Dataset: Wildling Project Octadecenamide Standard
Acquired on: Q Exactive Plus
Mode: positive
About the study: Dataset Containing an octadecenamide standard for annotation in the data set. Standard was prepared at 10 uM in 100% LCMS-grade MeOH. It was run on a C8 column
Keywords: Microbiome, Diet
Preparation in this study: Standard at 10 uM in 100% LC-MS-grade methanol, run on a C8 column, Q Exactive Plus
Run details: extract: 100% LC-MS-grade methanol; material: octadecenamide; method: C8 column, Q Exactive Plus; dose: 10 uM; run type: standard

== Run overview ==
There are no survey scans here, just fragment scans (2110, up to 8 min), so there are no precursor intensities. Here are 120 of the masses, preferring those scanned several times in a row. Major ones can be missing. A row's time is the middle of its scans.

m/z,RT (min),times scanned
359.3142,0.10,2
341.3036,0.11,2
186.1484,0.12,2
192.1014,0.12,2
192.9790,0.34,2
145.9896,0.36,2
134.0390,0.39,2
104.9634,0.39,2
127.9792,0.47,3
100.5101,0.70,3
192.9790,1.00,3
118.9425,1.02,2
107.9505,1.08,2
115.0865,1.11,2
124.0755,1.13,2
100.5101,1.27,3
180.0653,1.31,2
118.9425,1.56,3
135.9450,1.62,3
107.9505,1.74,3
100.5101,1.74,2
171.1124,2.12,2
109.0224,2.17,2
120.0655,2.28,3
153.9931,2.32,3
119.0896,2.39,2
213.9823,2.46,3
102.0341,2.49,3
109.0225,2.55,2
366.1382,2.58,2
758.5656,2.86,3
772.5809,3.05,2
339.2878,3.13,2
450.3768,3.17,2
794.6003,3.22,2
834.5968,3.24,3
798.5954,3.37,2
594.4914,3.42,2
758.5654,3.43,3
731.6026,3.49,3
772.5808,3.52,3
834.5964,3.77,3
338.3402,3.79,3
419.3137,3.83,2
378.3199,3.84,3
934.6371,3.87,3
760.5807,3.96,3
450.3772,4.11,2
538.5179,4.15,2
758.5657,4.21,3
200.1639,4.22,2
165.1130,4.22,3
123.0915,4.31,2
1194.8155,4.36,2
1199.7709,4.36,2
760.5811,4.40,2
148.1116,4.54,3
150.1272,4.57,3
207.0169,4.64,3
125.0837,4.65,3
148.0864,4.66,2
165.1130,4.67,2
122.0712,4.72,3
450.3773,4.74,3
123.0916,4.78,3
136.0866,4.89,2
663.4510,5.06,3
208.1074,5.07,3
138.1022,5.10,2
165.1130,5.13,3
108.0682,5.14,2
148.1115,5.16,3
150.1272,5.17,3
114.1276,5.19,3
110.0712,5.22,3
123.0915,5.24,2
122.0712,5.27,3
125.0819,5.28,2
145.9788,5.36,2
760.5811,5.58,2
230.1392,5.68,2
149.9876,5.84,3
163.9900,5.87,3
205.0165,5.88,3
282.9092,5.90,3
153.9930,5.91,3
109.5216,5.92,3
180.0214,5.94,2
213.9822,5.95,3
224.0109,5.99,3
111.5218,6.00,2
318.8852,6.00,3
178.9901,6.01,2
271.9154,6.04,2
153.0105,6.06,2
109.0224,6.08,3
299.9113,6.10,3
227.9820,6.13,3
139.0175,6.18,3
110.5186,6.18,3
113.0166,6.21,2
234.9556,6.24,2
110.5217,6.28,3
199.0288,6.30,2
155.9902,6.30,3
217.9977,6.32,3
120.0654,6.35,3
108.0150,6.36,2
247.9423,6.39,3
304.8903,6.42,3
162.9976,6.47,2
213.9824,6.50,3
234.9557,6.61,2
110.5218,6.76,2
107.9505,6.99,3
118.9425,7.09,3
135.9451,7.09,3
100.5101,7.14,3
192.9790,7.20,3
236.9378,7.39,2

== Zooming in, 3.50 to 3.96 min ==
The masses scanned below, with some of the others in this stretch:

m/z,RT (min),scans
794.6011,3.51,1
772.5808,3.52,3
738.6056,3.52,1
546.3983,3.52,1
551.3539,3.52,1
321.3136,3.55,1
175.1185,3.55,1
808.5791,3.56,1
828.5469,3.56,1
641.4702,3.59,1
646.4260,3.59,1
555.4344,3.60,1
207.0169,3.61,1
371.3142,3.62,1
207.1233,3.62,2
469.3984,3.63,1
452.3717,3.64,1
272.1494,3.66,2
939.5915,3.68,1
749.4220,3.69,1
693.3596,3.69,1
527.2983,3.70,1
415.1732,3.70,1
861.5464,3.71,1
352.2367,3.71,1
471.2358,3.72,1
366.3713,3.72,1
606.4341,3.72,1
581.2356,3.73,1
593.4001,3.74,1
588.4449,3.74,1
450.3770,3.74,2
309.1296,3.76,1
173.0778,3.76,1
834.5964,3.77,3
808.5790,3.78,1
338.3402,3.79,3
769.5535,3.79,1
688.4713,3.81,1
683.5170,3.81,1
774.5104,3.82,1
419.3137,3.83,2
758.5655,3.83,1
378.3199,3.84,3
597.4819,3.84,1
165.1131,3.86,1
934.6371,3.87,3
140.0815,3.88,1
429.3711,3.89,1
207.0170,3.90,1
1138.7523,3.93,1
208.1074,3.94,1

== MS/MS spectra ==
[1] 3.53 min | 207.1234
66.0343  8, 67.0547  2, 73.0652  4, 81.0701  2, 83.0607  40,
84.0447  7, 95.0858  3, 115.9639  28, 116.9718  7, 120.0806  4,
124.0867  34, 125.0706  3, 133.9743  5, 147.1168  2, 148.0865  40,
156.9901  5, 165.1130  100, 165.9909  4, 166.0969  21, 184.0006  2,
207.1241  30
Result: Composition C10H15N4O+; not identified further.
Assigned peaks:
66.0343 C4H4N+
73.0652 C4H9O+
83.0607 C4H7N2+
84.0447 C4H6NO+
124.0867 C6H10N3+ (loss of C4H5NO)
148.0865 C8H10N3+ (loss of C2H5NO)
165.1130 C8H13N4+ (loss of C2H2O)
166.0969 C8H12N3O+ (loss of C2H3N)
207.1241 precursor

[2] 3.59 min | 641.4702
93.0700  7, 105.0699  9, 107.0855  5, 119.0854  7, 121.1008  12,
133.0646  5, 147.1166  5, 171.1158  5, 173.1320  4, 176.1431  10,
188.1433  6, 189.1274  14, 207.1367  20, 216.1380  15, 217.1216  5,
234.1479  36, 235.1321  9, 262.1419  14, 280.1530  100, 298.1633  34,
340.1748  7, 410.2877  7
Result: Best ion formula, uncertain: C35H65N2O8+.
Assigned peaks:
93.0700 C7H9+
105.0699 C8H9+
107.0855 C8H11+
119.0854 C9H11+
121.1008 C9H13+
133.0646 C9H9O+
147.1166 C11H15+
171.1158 C13H15+
173.1320 C13H17+
176.1431 C12H18N+
188.1433 C13H18N+
189.1274 C13H17O+
216.1380 C14H18NO+
217.1216 C14H17O2+
234.1479 C14H20NO2+
235.1321 C14H19O3+
280.1530 C15H22NO4+
298.1633 C15H24NO5+
340.1748 C17H26NO6+

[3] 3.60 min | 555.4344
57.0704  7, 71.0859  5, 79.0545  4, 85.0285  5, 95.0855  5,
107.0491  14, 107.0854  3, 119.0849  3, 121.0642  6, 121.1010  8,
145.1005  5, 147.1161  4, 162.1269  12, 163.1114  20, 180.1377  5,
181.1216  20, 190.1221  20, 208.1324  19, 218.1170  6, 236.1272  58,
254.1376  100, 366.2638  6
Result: Best ion formula, uncertain: C31H59N2O6+.
Assigned peaks:
57.0704 C4H9+
71.0859 C5H11+
79.0545 C6H7+
85.0285 C4H5O2+
95.0855 C7H11+
107.0491 C7H7O+
121.0642 C8H9O+
121.1010 C9H13+
145.1005 C11H13+
162.1269 C11H16N+
163.1114 C11H15O+
180.1377 C11H18NO+
181.1216 C11H17O2+
190.1221 C12H16NO+
208.1324 C12H18NO2+
218.1170 C13H16NO2+
236.1272 C13H18NO3+
254.1376 C13H20NO4+
366.2638 C21H36NO4+

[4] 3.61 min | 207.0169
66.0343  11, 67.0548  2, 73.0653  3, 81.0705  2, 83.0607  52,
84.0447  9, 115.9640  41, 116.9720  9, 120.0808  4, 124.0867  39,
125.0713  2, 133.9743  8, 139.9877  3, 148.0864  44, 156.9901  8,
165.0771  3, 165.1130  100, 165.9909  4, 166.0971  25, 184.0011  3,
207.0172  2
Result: Fragments with one fitting formula: 84.0447 C4H6NO+, 83.0607 C4H7N2+, 66.0343 C4H4N+. Formula: undetermined. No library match.

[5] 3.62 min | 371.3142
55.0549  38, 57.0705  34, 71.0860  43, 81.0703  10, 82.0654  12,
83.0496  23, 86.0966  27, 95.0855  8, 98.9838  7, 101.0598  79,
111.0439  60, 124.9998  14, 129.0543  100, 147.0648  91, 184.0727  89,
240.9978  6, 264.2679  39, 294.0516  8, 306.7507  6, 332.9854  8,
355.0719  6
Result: Fragments with one fitting formula: 111.0439 C6H7O2+, 101.0598 C5H9O2+, 95.0855 C7H11+, 86.0966 C5H12N+, 83.0496 C5H7O+, 82.0654 C5H8N+, 81.0703 C6H9+, 71.0860 C5H11+, 57.0705 C4H9+, 55.0549 C4H7+. Formula: undetermined. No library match.

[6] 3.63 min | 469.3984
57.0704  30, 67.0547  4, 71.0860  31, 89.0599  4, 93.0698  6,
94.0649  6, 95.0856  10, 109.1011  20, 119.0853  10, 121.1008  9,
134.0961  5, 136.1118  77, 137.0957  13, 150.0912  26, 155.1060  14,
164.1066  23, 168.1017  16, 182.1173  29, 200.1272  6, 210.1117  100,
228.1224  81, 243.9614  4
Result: Best ion formula, uncertain: C27H53N2O4+. Another ion of the same compound would help confirm this.
Assigned peaks:
57.0704 C4H9+
67.0547 C5H7+
71.0860 C5H11+
93.0698 C7H9+
94.0649 C6H8N+
95.0856 C7H11+
109.1011 C8H13+
119.0853 C9H11+
121.1008 C9H13+
134.0961 C9H12N+
136.1118 C9H14N+
137.0957 C9H13O+
150.0912 C9H12NO+
155.1060 C9H15O2+
164.1066 C10H14NO+
168.1017 C9H14NO2+
182.1173 C10H16NO2+
200.1272 C10H18NO3+
210.1117 C11H16NO3+
228.1224 C11H18NO4+

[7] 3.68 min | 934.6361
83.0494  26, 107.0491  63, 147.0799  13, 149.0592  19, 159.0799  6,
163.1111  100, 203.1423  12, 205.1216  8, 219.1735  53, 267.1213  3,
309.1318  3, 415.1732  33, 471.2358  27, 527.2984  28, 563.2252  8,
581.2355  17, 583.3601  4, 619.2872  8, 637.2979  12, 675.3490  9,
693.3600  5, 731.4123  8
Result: [M+NH4]+ of C56H84O10, probably CC(C)(C)c1cc(CCC(=O)OCC(CO)(COC(=O)CCc2cc(C(C)(C)C)c(O)c(C(C)(C)C)c2)COC(=O)CCc2cc(C(C)(C)C)c(O)c(C(C)(C)C)c2)cc(C(C)(C)C)c1O. Class: Benzene and substituted derivatives.
Assigned peaks:
83.0494 C5H7O+
107.0491 C7H7O+ hydroxybenzyl
147.0799 C10H11O+
149.0592 C9H9O2+
159.0799 C11H11O+
163.1111 C11H15O+
203.1423 C14H19O+
205.1216 C13H17O2+
219.1735 C15H23O+ (piece *Cc1cc(C(C)(C)C)c(O)c(C(C)(C)C)c1)
415.1732 C23H27O7+
471.2358 C27H35O7+
527.2984 C31H43O7+
581.2355 C32H37O10+
637.2979 C36H45O10+
693.3600 C40H53O10+
Candidates for C56H84O10 [M+NH4]+, with the chance of each:
CC(C)(C)c1cc(CCC(=O)OCC(CO)(COC(=O)CCc2cc(C(C)(C)C)c(O)c(C(C)(C)C)c2)COC(=O)CCc2cc(C(C)(C)C)c(O)c(C(C)(C)C)c2)cc(C(C)(C)C)c1O, p=0.75
other, p=0.25

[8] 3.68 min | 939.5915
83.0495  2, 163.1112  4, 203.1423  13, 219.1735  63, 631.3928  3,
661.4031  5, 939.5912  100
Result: Tentatively CC(C)(C)c1cc(CCC(=O)OCC(CO)(COC(=O)CCc2cc(C(C)(C)C)c(O)c(C(C)(C)C)c2)COC(=O)CCc2cc(C(C)(C)C)c(O)c(C(C)(C)C)c2)cc(C(C)(C)C)c1O (C56H84O10, [M+Na]+).
Assigned peaks:
163.1112 C11H15O+
203.1423 C14H19O+
219.1735 C15H23O+
939.5912 precursor
Candidates for C56H84O10 [M+Na]+, with the chance of each:
CC(C)(C)c1cc(CCC(=O)OCC(CO)(COC(=O)CCc2cc(C(C)(C)C)c(O)c(C(C)(C)C)c2)COC(=O)CCc2cc(C(C)(C)C)c(O)c(C(C)(C)C)c2)cc(C(C)(C)C)c1O, p=0.68
other, p=0.32

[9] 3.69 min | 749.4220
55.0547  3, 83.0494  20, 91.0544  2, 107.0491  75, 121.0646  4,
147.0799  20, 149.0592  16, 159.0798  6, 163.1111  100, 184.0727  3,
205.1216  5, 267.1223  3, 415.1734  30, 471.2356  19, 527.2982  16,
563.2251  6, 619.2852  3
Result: Candidate ion formulas, none certain: C44H61O10+ 0.77. Top candidate: [M+H]+ of C44H60O10. If C44H61O10+: assigned ions: 563.2251 C32H35O9+, 527.2982 C31H43O7+, 471.2356 C27H35O7+, 415.1734 C23H27O7+, 205.1216 C13H17O2+, 163.1111 C11H15O+, 159.0798 C11H11O+, 149.0592 C9H9O2+, 147.0799 C10H11O+, 107.0491 C7H7O+, 83.0494 C5H7O+. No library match.

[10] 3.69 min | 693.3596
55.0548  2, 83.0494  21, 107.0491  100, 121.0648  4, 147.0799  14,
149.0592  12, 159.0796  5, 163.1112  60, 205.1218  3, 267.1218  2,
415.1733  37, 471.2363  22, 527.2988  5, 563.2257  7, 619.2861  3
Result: Candidate ion formulas, none certain: C40H53O10+ 0.79. Top candidate: [M+H]+ of C40H52O10. If C40H53O10+: fragments: 563.2257 C32H35O9+, 527.2988 C31H43O7+, 471.2363 C27H35O7+, 415.1733 C23H27O7+, 163.1112 C11H15O+, 159.0796 C11H11O+, 149.0592 C9H9O2+, 147.0799 C10H11O+, 107.0491 C7H7O+, 83.0494 C5H7O+. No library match.

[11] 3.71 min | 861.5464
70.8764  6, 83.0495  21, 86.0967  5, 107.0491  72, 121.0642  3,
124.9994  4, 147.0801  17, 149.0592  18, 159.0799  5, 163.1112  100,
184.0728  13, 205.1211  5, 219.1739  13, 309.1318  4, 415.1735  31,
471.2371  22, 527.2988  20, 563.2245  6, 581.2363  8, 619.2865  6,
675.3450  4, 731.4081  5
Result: Fragments with one fitting formula: 107.0491 C7H7O+, 86.0967 C5H12N+, 83.0495 C5H7O+. Formula: undetermined. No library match.

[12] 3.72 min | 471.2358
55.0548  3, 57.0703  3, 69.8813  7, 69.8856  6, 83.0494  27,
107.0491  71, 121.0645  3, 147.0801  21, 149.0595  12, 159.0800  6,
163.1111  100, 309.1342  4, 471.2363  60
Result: Candidate ion formulas, none certain: C27H35O7+ 0.87. If C27H35O7+: fragments: 309.1342 C16H21O6+, 163.1111 C11H15O+, 159.0800 C11H11O+, 149.0595 C9H9O2+, 147.0801 C10H11O+, 107.0491 C7H7O+, 83.0494 C5H7O+. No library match.

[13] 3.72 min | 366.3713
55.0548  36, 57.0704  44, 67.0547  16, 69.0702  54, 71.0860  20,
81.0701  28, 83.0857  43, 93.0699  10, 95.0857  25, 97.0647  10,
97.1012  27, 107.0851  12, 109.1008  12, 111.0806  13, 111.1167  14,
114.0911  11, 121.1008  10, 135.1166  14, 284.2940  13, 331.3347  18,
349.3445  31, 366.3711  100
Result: Ion C24H48NO+, likely [M+H]+ of C24H47NO; structure open. Class: Fatty Acyls.
Assigned peaks:
55.0548 C4H7+
57.0704 C4H9+
67.0547 C5H7+
69.0702 C5H9+
71.0860 C5H11+
81.0701 C6H9+
83.0857 C6H11+
93.0699 C7H9+
95.0857 C7H11+
97.0647 C6H9O+
97.1012 C7H13+
107.0851 C8H11+
109.1008 C8H13+
111.0806 C7H11O+
111.1167 C8H15+
114.0911 C6H12NO+
121.1008 C9H13+
135.1166 C10H15+
284.2940 C18H38NO+ (loss of C6H10)
331.3347 C24H43+ (loss of H2O + NH3)
366.3711 precursor

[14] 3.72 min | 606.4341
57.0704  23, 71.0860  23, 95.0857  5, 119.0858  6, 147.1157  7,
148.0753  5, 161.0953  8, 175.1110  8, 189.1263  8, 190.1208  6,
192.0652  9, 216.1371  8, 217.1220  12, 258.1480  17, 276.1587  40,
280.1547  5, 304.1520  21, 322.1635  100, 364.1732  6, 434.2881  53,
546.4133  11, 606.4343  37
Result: Neutral losses: C2H4O2 to 546.4133. Candidate ion formulas, none certain: C35H60NO7+ 0.81. If C35H60NO7+: peaks explained: 546.4133 C33H56NO5+, 434.2881 C25H40NO5+, 322.1635 C17H24NO5+, 280.1547 C15H22NO4+, 276.1587 C16H22NO3+, 258.1480 C16H20NO2+, 217.1220 C14H17O2+, 192.0652 C10H10NO3+, 189.1263 C13H17O+, 175.1110 C12H15O+, 161.0953 C11H13O+, 148.0753 C9H10NO+, 119.0858 C9H11+, 95.0857 C7H11+, 71.0860 C5H11+, 57.0704 C4H9+. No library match.

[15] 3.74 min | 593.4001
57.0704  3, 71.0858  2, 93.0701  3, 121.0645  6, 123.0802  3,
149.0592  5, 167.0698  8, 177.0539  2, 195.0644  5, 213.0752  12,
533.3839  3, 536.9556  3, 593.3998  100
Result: Ion C32H58NaO8+, likely [M+Na]+ of C32H58O8; structure open. Another ion of the same compound would help confirm this.
Assigned peaks:
57.0704 C4H9+
71.0858 C5H11+
93.0701 C7H9+
121.0645 C8H9O+
123.0802 C8H11O+
149.0592 C9H9O2+
167.0698 C9H11O3+
177.0539 C10H9O3+
195.0644 C10H11O4+
213.0752 C10H13O5+
533.3839 C32H53O6+
593.3998 precursor

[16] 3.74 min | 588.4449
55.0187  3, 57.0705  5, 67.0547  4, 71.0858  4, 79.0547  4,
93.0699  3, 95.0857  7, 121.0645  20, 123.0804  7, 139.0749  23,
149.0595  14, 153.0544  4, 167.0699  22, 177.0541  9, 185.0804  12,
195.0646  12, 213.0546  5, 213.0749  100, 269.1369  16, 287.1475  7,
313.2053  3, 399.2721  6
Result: Elutes with scan 15, and together they fit one molecule, C32H58O8, as [M+Na]+ there and [M+NH4]+ here. So this ion is probably C32H62NO8+.
Assigned peaks:
57.0705 C4H9+
67.0547 C5H7+
71.0858 C5H11+
79.0547 C6H7+
95.0857 C7H11+
121.0645 C8H9O+
123.0804 C8H11O+
139.0749 C8H11O2+
149.0595 C9H9O2+
153.0544 C8H9O3+
167.0699 C9H11O3+
177.0541 C10H9O3+
185.0804 C9H13O4+
195.0646 C10H11O4+
213.0546 C13H9O3+
213.0749 C10H13O5+
269.1369 C14H21O5+
287.1475 C14H23O6+
399.2721 C22H39O6+
Candidates for C32H58O8 [M+NH4]+, with the chance of each:
tris(2-ethylhexyl) 2-acetyloxypropane-1,2,3-tricarboxylate, CCCCC(CC)COC(=O)CC(CC(=O)OCC(CC)CCCC)(OC(C)=O)C(=O)OCC(CC)CCCC, p=0.27
other, p=0.73

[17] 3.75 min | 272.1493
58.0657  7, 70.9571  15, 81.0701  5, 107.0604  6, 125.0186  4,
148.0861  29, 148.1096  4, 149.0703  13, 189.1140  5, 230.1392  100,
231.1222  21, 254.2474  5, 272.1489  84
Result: Neutral losses: C2H2O to 230.1392. Candidate ion formulas, none certain: C14H18N5O+ 0.51; C13H22NO5+ 0.13. Top candidate: [M+H]+ of C14H17N5O. If C14H18N5O+: assigned product ions: 230.1392 C12H16N5+, 189.1140 C10H13N4+, 149.0703 C8H9N2O+, 148.0861 C8H10N3+, 107.0604 C6H7N2+, 81.0701 C6H9+, 58.0657 C3H8N+. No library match.

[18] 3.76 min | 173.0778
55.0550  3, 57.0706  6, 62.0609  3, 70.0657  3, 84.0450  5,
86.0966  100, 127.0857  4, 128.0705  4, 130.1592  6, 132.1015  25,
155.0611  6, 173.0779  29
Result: Fragments with one fitting formula: 57.0706 C4H9+. Formula: undetermined. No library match.

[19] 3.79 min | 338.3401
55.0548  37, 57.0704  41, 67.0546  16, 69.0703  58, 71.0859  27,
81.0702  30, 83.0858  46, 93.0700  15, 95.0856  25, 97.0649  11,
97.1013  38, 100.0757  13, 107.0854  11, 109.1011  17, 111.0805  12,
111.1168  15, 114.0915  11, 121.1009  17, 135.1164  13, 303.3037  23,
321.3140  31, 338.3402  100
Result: Ion C22H44NO+, likely [M+H]+ of C22H43NO; structure open. Class: Fatty Acyls.
Assigned peaks:
55.0548 C4H7+
57.0704 C4H9+
67.0546 C5H7+
69.0703 C5H9+
71.0859 C5H11+
81.0702 C6H9+
83.0858 C6H11+
93.0700 C7H9+
95.0856 C7H11+
97.0649 C6H9O+
97.1013 C7H13+
100.0757 C5H10NO+
107.0854 C8H11+
109.1011 C8H13+
111.0805 C7H11O+
111.1168 C8H15+
114.0915 C6H12NO+
121.1009 C9H13+
135.1164 C10H15+
303.3037 C22H39+ (loss of H2O + NH3)
321.3140 C22H41O+ (loss of NH3)
338.3402 precursor

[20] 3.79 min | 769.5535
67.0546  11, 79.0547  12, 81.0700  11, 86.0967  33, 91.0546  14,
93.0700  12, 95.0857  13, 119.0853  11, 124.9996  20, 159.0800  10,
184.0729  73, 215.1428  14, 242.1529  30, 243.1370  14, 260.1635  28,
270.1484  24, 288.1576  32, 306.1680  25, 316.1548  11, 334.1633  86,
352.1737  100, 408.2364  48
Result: Fragments with one fitting formula: 119.0853 C9H11+, 95.0857 C7H11+, 93.0700 C7H9+, 91.0546 C7H7+, 86.0967 C5H12N+, 81.0700 C6H9+, 79.0547 C6H7+, 67.0546 C5H7+. Formula: undetermined. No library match.

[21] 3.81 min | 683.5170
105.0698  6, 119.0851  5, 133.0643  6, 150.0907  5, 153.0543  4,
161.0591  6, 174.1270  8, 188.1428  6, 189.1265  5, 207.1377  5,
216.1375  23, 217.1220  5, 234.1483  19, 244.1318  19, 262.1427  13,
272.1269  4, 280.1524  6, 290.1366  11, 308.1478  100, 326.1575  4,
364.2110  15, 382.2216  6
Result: Best ion formula, uncertain: C38H71N2O8+.
Assigned peaks:
105.0698 C8H9+
119.0851 C9H11+
133.0643 C9H9O+
150.0907 C9H12NO+
161.0591 C10H9O2+
174.1270 C12H16N+
188.1428 C13H18N+
189.1265 C13H17O+
207.1377 C13H19O2+
216.1375 C14H18NO+
217.1220 C14H17O2+
234.1483 C14H20NO2+
262.1427 C15H20NO3+
272.1269 C16H18NO3+
308.1478 C16H22NO5+
364.2110 C20H30NO5+
382.2216 C20H32NO6+

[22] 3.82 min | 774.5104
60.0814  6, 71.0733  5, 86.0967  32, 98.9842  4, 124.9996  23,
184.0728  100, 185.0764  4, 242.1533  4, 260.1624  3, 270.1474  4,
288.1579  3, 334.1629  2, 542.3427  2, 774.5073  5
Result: Fragments with one fitting formula: 86.0967 C5H12N+, 60.0814 C3H10N+. Formula: undetermined. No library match.

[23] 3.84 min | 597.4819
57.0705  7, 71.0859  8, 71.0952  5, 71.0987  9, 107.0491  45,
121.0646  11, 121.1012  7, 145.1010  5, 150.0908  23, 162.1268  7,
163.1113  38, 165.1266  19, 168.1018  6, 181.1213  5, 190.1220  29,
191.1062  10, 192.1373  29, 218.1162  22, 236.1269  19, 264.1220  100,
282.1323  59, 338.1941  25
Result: Fragments with one fitting formula: 121.1012 C9H13+, 121.0646 C8H9O+, 107.0491 C7H7O+, 71.0859 C5H11+, 57.0705 C4H9+. Candidate ion formulas, none certain: C34H65N2O6+ 0.32. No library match.

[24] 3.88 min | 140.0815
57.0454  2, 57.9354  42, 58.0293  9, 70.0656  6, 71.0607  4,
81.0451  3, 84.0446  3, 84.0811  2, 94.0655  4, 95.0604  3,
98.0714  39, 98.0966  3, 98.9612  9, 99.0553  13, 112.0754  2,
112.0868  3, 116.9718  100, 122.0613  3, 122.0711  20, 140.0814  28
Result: Ion C6H10N3O+, likely [M+H]+ of C6H9N3O; structure open.

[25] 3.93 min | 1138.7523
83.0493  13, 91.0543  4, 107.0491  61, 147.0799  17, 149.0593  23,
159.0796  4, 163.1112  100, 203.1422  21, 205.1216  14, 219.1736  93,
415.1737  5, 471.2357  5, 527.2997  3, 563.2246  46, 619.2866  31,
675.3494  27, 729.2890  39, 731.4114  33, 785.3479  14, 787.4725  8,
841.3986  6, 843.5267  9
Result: Best ion formula, uncertain: C69H104NO12+.
Assigned peaks:
83.0493 C5H7O+
107.0491 C7H7O+
147.0799 C10H11O+
149.0593 C9H9O2+
163.1112 C11H15O+
203.1422 C14H19O+
205.1216 C13H17O2+
219.1736 C15H23O+
415.1737 C23H27O7+
471.2357 C27H35O7+
675.3494 C40H51O9+
729.2890 C41H45O12+
731.4114 C44H59O9+
843.5267 C48H75O12+
Candidates for C69H100O12 [M+NH4]+, with the chance of each:
CC(C)(C)c1cc(CCC(=O)OC(OC(=O)CCc2cc(C(C)(C)C)c(O)c(C(C)(C)C)c2)(OC(=O)CCc2cc(C(C)(C)C)c(O)c(C(C)(C)C)c2)OC(=O)CCc2cc(C(C)(C)C)c(O)c(C(C)(C)C)c2)cc(C(C)(C)C)c1O, p=0.11
CC(C)(C)c1cc(CCC(=O)OCC(COC(=O)CCc2cc(C(C)(C)C)c(O)c(C(C)(C)C)c2)(COC(=O)CCc2cc(C(C)(C)C)c(O)c(C(C)(C)C)c2)COC(=O)CCc2cc(C(C)(C)C)c(O)c(C(C)(C)C)c2)ccc1O, p=0.09
other, p=0.80

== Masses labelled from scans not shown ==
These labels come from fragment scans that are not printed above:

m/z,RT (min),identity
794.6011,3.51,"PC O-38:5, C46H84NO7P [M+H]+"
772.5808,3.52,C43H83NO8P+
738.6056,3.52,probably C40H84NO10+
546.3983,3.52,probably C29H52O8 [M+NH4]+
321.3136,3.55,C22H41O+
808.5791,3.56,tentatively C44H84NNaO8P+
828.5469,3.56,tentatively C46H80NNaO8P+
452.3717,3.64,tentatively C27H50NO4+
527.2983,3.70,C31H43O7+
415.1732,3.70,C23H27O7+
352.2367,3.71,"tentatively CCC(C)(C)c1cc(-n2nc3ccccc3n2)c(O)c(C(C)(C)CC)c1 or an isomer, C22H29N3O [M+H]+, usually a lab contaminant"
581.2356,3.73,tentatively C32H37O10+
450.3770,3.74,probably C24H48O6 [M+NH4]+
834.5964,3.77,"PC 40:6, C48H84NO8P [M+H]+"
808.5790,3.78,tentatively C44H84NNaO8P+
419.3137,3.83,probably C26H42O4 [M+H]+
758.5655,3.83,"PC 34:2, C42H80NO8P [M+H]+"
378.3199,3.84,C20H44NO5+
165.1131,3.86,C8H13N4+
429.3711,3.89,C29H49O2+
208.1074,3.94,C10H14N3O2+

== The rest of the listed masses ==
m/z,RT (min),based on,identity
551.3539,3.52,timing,probably [M+Na]+ of the molecule that gives 546.3983 (C29H52O8)
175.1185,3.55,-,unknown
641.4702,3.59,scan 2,tentatively C35H65N2O8+
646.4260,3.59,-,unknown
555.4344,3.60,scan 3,tentatively C31H59N2O6+
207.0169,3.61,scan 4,unknown
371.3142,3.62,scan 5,unknown
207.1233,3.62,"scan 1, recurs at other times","C10H15N4O+ (perhaps background, or a peak's tail)"
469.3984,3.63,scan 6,tentatively C27H53N2O4+
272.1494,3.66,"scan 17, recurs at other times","unknown (perhaps background, or a peak's tail)"
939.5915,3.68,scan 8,"tentatively CC(C)(C)c1cc(CCC(=O)OCC(CO)(COC(=O)CCc2cc(C(C)(C)C)c(O)c(C(C)(C)C)c2)COC(=O)CCc2cc(C(C)(C)C)c(O)c(C(C)(C)C)c2)cc(C(C)(C)C)c1O, C56H84O10 [M+Na]+, usually a lab contaminant"
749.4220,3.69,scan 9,unknown
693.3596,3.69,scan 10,unknown
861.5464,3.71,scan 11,unknown
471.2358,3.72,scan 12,unknown
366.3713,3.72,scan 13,probably C24H47NO [M+H]+
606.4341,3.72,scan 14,unknown
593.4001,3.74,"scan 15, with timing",probably [M+Na]+ of the molecule that gives 588.4449 (C32H58O8)
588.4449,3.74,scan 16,probably C32H58O8 [M+NH4]+
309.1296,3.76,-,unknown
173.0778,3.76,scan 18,unknown
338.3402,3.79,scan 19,probably C22H43NO [M+H]+
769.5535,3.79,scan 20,unknown
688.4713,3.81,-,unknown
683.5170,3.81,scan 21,tentatively C38H71N2O8+
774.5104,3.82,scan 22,unknown
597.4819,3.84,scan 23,unknown
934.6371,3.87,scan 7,"likely CC(C)(C)c1cc(CCC(=O)OCC(CO)(COC(=O)CCc2cc(C(C)(C)C)c(O)c(C(C)(C)C)c2)COC(=O)CCc2cc(C(C)(C)C)c(O)c(C(C)(C)C)c2)cc(C(C)(C)C)c1O, C56H84O10 [M+NH4]+, usually a lab contaminant"
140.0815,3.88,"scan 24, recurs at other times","probably C6H9N3O [M+H]+ (perhaps background, or a peak's tail)"
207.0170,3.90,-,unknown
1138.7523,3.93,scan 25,tentatively C69H104NO12+

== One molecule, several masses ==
- At 3.52 min, 2 masses probably come from one molecule, C29H52O8: 546.3983 [M+NH4]+ and 551.3539 [M+Na]+.
- At 3.74 min, 2 masses probably come from one molecule, C32H58O8: 588.4449 [M+NH4]+ and 593.4001 [M+Na]+.